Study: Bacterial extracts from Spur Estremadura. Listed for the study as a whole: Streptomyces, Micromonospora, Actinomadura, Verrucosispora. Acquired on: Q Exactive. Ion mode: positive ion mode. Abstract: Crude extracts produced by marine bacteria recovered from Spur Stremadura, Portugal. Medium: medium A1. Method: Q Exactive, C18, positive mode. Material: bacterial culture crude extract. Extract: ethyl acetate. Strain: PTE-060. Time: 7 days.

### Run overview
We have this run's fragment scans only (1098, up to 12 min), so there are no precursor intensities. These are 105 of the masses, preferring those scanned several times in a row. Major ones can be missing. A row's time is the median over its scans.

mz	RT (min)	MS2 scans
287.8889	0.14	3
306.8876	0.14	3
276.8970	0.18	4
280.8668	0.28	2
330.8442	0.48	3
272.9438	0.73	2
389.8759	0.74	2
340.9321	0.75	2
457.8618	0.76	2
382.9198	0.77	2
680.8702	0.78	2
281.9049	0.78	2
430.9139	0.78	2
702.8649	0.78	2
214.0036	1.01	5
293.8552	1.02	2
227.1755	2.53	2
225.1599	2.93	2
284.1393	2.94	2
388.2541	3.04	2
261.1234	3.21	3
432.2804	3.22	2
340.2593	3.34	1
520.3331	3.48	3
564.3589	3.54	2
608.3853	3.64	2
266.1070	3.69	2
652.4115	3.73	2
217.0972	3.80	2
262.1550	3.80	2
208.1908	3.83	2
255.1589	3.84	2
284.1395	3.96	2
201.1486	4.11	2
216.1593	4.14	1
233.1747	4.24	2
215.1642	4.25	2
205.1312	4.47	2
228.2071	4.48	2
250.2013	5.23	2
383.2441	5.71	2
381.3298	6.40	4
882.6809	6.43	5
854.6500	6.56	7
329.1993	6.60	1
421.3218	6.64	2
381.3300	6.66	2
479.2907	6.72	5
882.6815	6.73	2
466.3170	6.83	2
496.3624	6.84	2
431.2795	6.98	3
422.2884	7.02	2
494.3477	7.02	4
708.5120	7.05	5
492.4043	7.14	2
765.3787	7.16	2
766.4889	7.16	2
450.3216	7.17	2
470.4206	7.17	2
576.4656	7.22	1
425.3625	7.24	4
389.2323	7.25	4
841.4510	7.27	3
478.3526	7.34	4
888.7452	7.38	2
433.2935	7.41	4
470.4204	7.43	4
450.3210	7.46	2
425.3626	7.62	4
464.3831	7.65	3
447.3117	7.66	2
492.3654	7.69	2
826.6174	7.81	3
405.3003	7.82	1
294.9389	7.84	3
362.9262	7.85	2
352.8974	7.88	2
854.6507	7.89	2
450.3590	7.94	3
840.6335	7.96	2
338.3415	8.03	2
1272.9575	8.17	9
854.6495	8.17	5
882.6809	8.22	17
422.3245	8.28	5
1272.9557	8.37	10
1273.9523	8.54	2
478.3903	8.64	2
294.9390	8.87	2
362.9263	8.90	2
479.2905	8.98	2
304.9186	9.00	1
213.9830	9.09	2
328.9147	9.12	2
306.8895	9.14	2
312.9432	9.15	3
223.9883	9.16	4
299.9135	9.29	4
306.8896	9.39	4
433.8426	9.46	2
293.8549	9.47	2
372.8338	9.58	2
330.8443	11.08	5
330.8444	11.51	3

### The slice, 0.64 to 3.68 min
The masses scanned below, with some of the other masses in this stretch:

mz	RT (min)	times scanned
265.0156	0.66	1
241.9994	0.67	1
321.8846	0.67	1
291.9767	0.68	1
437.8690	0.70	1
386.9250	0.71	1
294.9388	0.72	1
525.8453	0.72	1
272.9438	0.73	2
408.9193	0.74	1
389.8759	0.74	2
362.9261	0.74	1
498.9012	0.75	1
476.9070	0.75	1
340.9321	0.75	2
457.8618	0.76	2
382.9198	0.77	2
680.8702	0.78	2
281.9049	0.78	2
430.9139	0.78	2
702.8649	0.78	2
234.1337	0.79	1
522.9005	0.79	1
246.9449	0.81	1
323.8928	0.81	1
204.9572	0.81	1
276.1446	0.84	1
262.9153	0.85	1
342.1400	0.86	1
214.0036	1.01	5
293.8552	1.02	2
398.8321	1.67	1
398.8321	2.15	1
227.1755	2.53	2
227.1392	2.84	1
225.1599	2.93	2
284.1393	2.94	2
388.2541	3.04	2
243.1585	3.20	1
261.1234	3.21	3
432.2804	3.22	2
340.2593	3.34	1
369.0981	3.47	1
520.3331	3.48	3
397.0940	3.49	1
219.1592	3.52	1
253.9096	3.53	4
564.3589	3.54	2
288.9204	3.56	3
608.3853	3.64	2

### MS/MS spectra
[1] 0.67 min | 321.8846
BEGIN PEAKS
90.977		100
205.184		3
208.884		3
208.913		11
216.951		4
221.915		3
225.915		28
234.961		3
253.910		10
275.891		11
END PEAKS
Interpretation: Likely inorganic or metal-containing ion.

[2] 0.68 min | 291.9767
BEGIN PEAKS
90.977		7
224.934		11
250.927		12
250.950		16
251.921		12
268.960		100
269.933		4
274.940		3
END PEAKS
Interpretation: Likely inorganic or metal-containing ion.

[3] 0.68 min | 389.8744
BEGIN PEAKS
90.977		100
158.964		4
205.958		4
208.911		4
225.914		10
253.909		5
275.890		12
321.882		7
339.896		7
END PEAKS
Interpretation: Likely inorganic or metal-containing ion.

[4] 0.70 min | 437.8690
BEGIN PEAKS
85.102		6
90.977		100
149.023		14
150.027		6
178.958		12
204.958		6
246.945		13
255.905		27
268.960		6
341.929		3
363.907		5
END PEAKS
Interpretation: Likely inorganic or metal-containing ion.

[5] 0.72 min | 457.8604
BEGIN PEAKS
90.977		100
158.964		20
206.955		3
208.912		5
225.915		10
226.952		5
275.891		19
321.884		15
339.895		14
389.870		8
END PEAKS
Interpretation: Likely inorganic or metal-containing ion.

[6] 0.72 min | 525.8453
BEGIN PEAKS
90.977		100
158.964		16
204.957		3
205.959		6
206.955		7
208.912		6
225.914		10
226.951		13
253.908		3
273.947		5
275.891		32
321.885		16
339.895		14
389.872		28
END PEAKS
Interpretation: Likely inorganic or metal-containing ion.

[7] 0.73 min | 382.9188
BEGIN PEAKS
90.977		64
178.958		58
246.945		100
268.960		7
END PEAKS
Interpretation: Likely inorganic or metal-containing ion.

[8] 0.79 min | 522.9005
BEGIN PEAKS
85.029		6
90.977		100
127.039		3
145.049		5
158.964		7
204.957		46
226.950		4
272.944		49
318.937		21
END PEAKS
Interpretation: Likely inorganic or metal-containing ion.

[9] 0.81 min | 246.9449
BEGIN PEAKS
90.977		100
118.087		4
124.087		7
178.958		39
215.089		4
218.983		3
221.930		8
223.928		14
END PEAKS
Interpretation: Likely inorganic or metal-containing ion.

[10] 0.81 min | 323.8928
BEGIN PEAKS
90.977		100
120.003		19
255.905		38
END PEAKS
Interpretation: Likely inorganic or metal-containing ion.

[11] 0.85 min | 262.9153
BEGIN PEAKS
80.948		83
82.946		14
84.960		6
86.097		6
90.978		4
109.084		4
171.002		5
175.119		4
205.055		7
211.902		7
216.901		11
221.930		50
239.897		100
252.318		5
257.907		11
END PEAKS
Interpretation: Likely inorganic or metal-containing ion.

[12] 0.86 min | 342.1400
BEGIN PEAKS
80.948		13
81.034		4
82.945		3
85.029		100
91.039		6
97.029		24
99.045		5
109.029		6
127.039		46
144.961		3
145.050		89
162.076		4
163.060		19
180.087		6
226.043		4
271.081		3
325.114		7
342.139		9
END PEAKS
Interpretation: Ion C12H24NO10+, likely [M+NH4]+ of C12H20O10; structure open.
Candidates for C12H20O10 [M+NH4]+, with the chance of each:
bis-fructose 2',1:2,1'-dianhydride, OCC1OC2(COC3(CO2)OC(CO)C(O)C3O)C(O)C1O 11%
OCC1OC(O)C(O)C(O)C1OC1OC2COC(C2O)C1O 10%
OCC1OC2OCC3(OCC(O)C(O)C3O)OC2C(O)C1O 10%
OCC1OC2OC3C(OC(CO)C(O)C3O)OC2C(O)C1O 10%
OCC1OC2OCC3(OC(CO)C(O)C3O)OC2C(O)C1O 9%
none of these 50%
Peaks:
85.029 C4H5O2+
91.039 C3H7O3+
97.029 C5H5O2+
99.045 C5H7O2+
109.029 C6H5O2+
127.039 C6H7O3+
145.050 C6H9O4+ (loss of C6H15NO6)
162.076 C6H12NO4+ (loss of C6H12O6)
163.060 C6H11O5+ (loss of C6H13NO5)
180.087 C6H14NO5+ (loss of C6H10O5)
325.114 C12H21O10+ (loss of NH3)
342.139 C12H24NO10+ precursor

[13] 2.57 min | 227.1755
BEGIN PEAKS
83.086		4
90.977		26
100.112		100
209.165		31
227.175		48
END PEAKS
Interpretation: Composition C12H23N2O2+; not identified further.
Peaks:
100.112 C6H14N+ (loss of C6H9NO2)
209.165 C12H21N2O+ (loss of H2O)
227.175 C12H23N2O2+ precursor

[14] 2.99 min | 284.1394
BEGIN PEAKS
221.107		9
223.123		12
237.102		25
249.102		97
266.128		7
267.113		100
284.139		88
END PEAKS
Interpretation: Ion C16H18N3O2+, likely [M+H]+ of C16H17N3O2; structure open.
Peaks:
221.107 C15H13N2+ (loss of CH5NO2)
223.123 C15H15N2+ (loss of CH3NO2)
237.102 C15H13N2O+ (loss of CH5NO)
249.102 C16H13N2O+ (loss of H2O + NH3)
266.128 C16H16N3O+ (loss of H2O)
267.113 C16H15N2O2+ (loss of NH3)
284.139 C16H18N3O2+ precursor

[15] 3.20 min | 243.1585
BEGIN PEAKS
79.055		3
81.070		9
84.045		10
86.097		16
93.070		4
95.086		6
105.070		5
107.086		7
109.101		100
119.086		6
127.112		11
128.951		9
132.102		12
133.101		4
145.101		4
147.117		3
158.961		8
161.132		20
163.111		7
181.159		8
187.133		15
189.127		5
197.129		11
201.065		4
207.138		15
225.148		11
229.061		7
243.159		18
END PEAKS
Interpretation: Mass differences fit H2O to 225.148, 2 H2O to 207.138. Low-mass fragments fit 109.101 C8H13+, 107.086 C8H11+, 95.086 C7H11+, 86.097 C5H12N+, 81.070 C6H9+. Formula: undetermined. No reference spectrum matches.

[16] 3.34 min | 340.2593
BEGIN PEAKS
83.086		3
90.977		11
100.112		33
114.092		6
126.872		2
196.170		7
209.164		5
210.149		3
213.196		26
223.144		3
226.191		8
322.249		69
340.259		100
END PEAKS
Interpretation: Ion C18H34N3O3+, likely [M+H]+ of C18H33N3O3; structure open.
Candidates for C18H33N3O3 [M+H]+, with the chance of each:
O=C1CCCCCNC(=O)CCCCC(=O)NCCCCCCN1 (in silico) 18%
O=C1CCCCCNC(=O)CCCCCNC(=O)CCCCCN1 16%
none of these 66%
Peaks:
83.086 C6H11+
100.112 C6H14N+
114.092 C6H12NO+
196.170 C12H22NO+ (loss of C6H12N2O2)
210.149 C12H20NO2+ (loss of C6H14N2O)
213.196 C12H25N2O+ (loss of C6H9NO2)
223.144 C12H19N2O2+ (loss of C6H15NO)
226.191 C12H24N3O+ (loss of C6H10O2)
322.249 C18H32N3O2+ (loss of H2O)
340.259 C18H34N3O3+ precursor

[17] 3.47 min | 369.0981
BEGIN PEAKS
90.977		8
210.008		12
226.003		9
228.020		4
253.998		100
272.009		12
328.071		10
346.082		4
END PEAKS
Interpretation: Formula: undetermined. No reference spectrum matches.

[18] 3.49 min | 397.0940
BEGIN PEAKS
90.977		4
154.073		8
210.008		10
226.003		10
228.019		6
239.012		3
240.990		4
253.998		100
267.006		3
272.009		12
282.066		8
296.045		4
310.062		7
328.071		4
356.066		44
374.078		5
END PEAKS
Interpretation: Reads as iron adduct ion (FeC17H25O7+).

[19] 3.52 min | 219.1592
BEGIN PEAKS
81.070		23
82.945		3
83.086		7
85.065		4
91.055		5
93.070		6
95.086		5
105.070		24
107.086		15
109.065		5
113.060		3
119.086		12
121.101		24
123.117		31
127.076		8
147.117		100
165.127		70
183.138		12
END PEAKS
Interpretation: Ion C11H23O4+, likely [M+H]+ of C11H22O4; structure open.
Candidates for C11H22O4 [M+H]+, with the chance of each:
3,10-dihydroxyundecanoic acid, CC(O)CCCCCCC(O)CC(=O)O 9%
3,11-dihydroxyundecanoic acid, O=C(O)CC(O)CCCCCCCCO 8%
10,11-dihydroxyundecanoic acid, O=C(O)CCCCCCCCC(O)CO 4%
none of these 79%
Peaks:
81.070 C6H9+
83.086 C6H11+ (loss of C5H12O4)
91.055 C7H7+
93.070 C7H9+
95.086 C7H11+
105.070 C8H9+
107.086 C8H11+
109.065 C7H9O+
119.086 C9H11+
121.101 C9H13+
123.117 C9H15+
147.117 C11H15+
165.127 C11H17O+ (loss of 3 H2O)
183.138 C11H19O2+ (loss of 2 H2O)

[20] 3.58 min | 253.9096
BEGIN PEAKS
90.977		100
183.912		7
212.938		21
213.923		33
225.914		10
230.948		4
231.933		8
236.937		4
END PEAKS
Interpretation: Likely inorganic or metal-containing ion.

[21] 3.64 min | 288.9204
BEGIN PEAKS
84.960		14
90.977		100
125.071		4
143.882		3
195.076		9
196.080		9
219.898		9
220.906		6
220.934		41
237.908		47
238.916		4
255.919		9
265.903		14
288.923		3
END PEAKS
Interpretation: Likely inorganic or metal-containing ion.

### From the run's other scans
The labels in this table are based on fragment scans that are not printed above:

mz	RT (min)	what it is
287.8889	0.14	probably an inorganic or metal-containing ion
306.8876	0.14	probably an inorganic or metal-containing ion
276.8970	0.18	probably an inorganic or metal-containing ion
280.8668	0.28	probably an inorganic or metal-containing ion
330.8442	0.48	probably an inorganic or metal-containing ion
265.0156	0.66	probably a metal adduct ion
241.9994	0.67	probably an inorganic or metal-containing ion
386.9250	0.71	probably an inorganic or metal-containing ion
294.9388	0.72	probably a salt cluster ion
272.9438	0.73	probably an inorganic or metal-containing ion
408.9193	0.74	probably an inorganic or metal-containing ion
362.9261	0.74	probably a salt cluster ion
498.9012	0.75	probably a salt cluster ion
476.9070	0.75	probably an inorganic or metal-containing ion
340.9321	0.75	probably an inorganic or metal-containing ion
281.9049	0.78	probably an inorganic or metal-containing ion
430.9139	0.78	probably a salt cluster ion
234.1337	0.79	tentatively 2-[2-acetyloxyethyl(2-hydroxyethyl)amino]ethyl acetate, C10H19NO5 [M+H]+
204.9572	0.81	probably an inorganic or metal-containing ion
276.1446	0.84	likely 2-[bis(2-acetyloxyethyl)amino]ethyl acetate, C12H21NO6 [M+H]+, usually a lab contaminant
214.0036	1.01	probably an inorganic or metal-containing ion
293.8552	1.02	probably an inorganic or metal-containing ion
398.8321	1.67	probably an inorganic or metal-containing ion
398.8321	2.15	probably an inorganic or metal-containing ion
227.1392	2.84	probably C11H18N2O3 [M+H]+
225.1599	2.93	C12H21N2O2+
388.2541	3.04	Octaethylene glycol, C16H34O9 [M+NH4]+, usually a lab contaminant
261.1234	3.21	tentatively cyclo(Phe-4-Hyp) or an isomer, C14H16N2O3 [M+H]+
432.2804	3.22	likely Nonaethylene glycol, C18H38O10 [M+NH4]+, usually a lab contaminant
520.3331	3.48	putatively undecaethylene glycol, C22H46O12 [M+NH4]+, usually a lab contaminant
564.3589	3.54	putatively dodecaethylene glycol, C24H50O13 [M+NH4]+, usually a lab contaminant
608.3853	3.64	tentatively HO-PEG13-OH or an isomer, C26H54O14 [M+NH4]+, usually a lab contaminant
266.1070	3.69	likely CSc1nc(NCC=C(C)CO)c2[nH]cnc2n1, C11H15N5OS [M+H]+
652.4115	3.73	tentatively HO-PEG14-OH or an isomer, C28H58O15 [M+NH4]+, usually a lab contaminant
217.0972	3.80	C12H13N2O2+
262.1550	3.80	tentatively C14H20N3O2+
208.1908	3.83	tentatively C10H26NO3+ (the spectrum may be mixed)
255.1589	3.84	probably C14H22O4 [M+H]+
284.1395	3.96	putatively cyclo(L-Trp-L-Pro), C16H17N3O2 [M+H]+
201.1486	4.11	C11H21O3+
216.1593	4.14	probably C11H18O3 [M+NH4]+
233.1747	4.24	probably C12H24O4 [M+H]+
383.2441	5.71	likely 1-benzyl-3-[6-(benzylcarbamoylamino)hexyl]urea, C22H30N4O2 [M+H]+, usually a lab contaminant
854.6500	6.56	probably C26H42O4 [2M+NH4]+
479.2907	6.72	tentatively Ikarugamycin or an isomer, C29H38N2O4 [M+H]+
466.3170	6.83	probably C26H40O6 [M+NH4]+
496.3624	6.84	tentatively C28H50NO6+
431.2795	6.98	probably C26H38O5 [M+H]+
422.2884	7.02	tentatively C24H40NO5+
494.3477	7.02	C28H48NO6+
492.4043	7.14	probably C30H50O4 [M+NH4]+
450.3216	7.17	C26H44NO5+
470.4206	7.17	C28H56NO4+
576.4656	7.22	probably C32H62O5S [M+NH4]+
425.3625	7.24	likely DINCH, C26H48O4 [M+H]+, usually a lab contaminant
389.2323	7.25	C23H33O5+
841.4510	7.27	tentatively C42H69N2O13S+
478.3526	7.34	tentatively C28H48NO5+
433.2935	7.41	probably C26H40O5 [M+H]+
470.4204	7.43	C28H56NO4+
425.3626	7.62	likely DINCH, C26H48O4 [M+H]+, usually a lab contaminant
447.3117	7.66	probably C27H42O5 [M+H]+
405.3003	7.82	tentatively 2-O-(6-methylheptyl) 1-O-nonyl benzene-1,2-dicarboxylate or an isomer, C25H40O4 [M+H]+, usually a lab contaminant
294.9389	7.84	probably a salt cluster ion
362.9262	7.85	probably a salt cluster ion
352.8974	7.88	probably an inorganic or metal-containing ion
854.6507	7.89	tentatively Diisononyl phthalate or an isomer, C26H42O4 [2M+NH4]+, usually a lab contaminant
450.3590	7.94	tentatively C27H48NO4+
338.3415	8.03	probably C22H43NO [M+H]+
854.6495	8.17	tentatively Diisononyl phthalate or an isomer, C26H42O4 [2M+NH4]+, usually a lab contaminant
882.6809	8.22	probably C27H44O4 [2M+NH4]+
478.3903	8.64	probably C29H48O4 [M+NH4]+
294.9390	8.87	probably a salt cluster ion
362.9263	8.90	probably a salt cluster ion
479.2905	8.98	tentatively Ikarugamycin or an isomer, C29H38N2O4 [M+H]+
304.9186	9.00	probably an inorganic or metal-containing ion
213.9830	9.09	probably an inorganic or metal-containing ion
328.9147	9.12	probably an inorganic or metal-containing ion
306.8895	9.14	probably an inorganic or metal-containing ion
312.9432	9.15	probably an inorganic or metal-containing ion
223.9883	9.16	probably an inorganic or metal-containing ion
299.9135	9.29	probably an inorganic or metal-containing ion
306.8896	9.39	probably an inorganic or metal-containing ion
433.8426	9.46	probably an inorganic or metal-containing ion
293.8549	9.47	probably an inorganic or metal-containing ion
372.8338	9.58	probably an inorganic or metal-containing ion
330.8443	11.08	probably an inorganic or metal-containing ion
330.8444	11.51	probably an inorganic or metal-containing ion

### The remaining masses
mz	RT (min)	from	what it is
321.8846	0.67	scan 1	probably an inorganic or metal-containing ion
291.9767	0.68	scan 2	probably an inorganic or metal-containing ion
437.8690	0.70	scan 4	probably an inorganic or metal-containing ion
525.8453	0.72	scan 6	probably an inorganic or metal-containing ion
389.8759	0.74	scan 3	probably an inorganic or metal-containing ion
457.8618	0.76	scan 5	probably an inorganic or metal-containing ion
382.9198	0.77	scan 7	probably an inorganic or metal-containing ion
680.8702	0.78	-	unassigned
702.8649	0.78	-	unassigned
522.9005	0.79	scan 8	probably an inorganic or metal-containing ion
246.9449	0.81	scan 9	probably an inorganic or metal-containing ion
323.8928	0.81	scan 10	probably an inorganic or metal-containing ion
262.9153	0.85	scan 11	probably an inorganic or metal-containing ion
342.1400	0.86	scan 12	probably C12H20O10 [M+NH4]+
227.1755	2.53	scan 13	C12H23N2O2+
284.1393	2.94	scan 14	probably C16H17N3O2 [M+H]+
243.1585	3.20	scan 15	unassigned
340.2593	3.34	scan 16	probably C18H33N3O3 [M+H]+
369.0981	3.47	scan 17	unassigned
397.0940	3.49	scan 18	probably an iron adduct ion
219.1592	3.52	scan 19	probably C11H22O4 [M+H]+
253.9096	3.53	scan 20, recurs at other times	probably an inorganic or metal-containing ion (perhaps background, or a peak's tail)
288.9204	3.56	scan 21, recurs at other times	probably an inorganic or metal-containing ion (perhaps background, or a peak's tail)
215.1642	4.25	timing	probably [M+H-H2O]+ of the molecule that gives 233.1747 (C12H24O4)
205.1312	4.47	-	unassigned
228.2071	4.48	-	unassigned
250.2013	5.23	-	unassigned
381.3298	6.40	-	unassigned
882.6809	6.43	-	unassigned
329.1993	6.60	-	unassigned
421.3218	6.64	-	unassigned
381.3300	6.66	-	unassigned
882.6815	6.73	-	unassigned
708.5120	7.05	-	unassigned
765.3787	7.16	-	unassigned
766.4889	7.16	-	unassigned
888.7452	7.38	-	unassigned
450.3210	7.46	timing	probably [M+NH4]+ of the molecule that gives 433.2935 (C26H40O5)
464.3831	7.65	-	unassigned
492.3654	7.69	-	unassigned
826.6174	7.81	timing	probably [2M+NH4]+ of the molecule that gives 405.3003 (C25H40O4), usually a lab contaminant
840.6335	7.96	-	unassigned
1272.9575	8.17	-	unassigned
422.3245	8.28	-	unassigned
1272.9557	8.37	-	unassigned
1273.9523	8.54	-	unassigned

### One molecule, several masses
- At 4.24 min, 2 masses probably come from one molecule, C12H24O4: 233.1747 [M+H]+ and 215.1642 [M+H-H2O]+.
- At 7.41 min, 2 masses probably come from one molecule, C26H40O5: 433.2935 [M+H]+ and 450.3210 [M+NH4]+.
- At 7.82 min, 2 masses probably come from one molecule, tentatively 2-O-(6-methylheptyl) 1-O-nonyl benzene-1,2-dicarboxylate or an isomer (C25H40O4), usually a lab contaminant: 405.3003 [M+H]+ and 826.6174 [2M+NH4]+.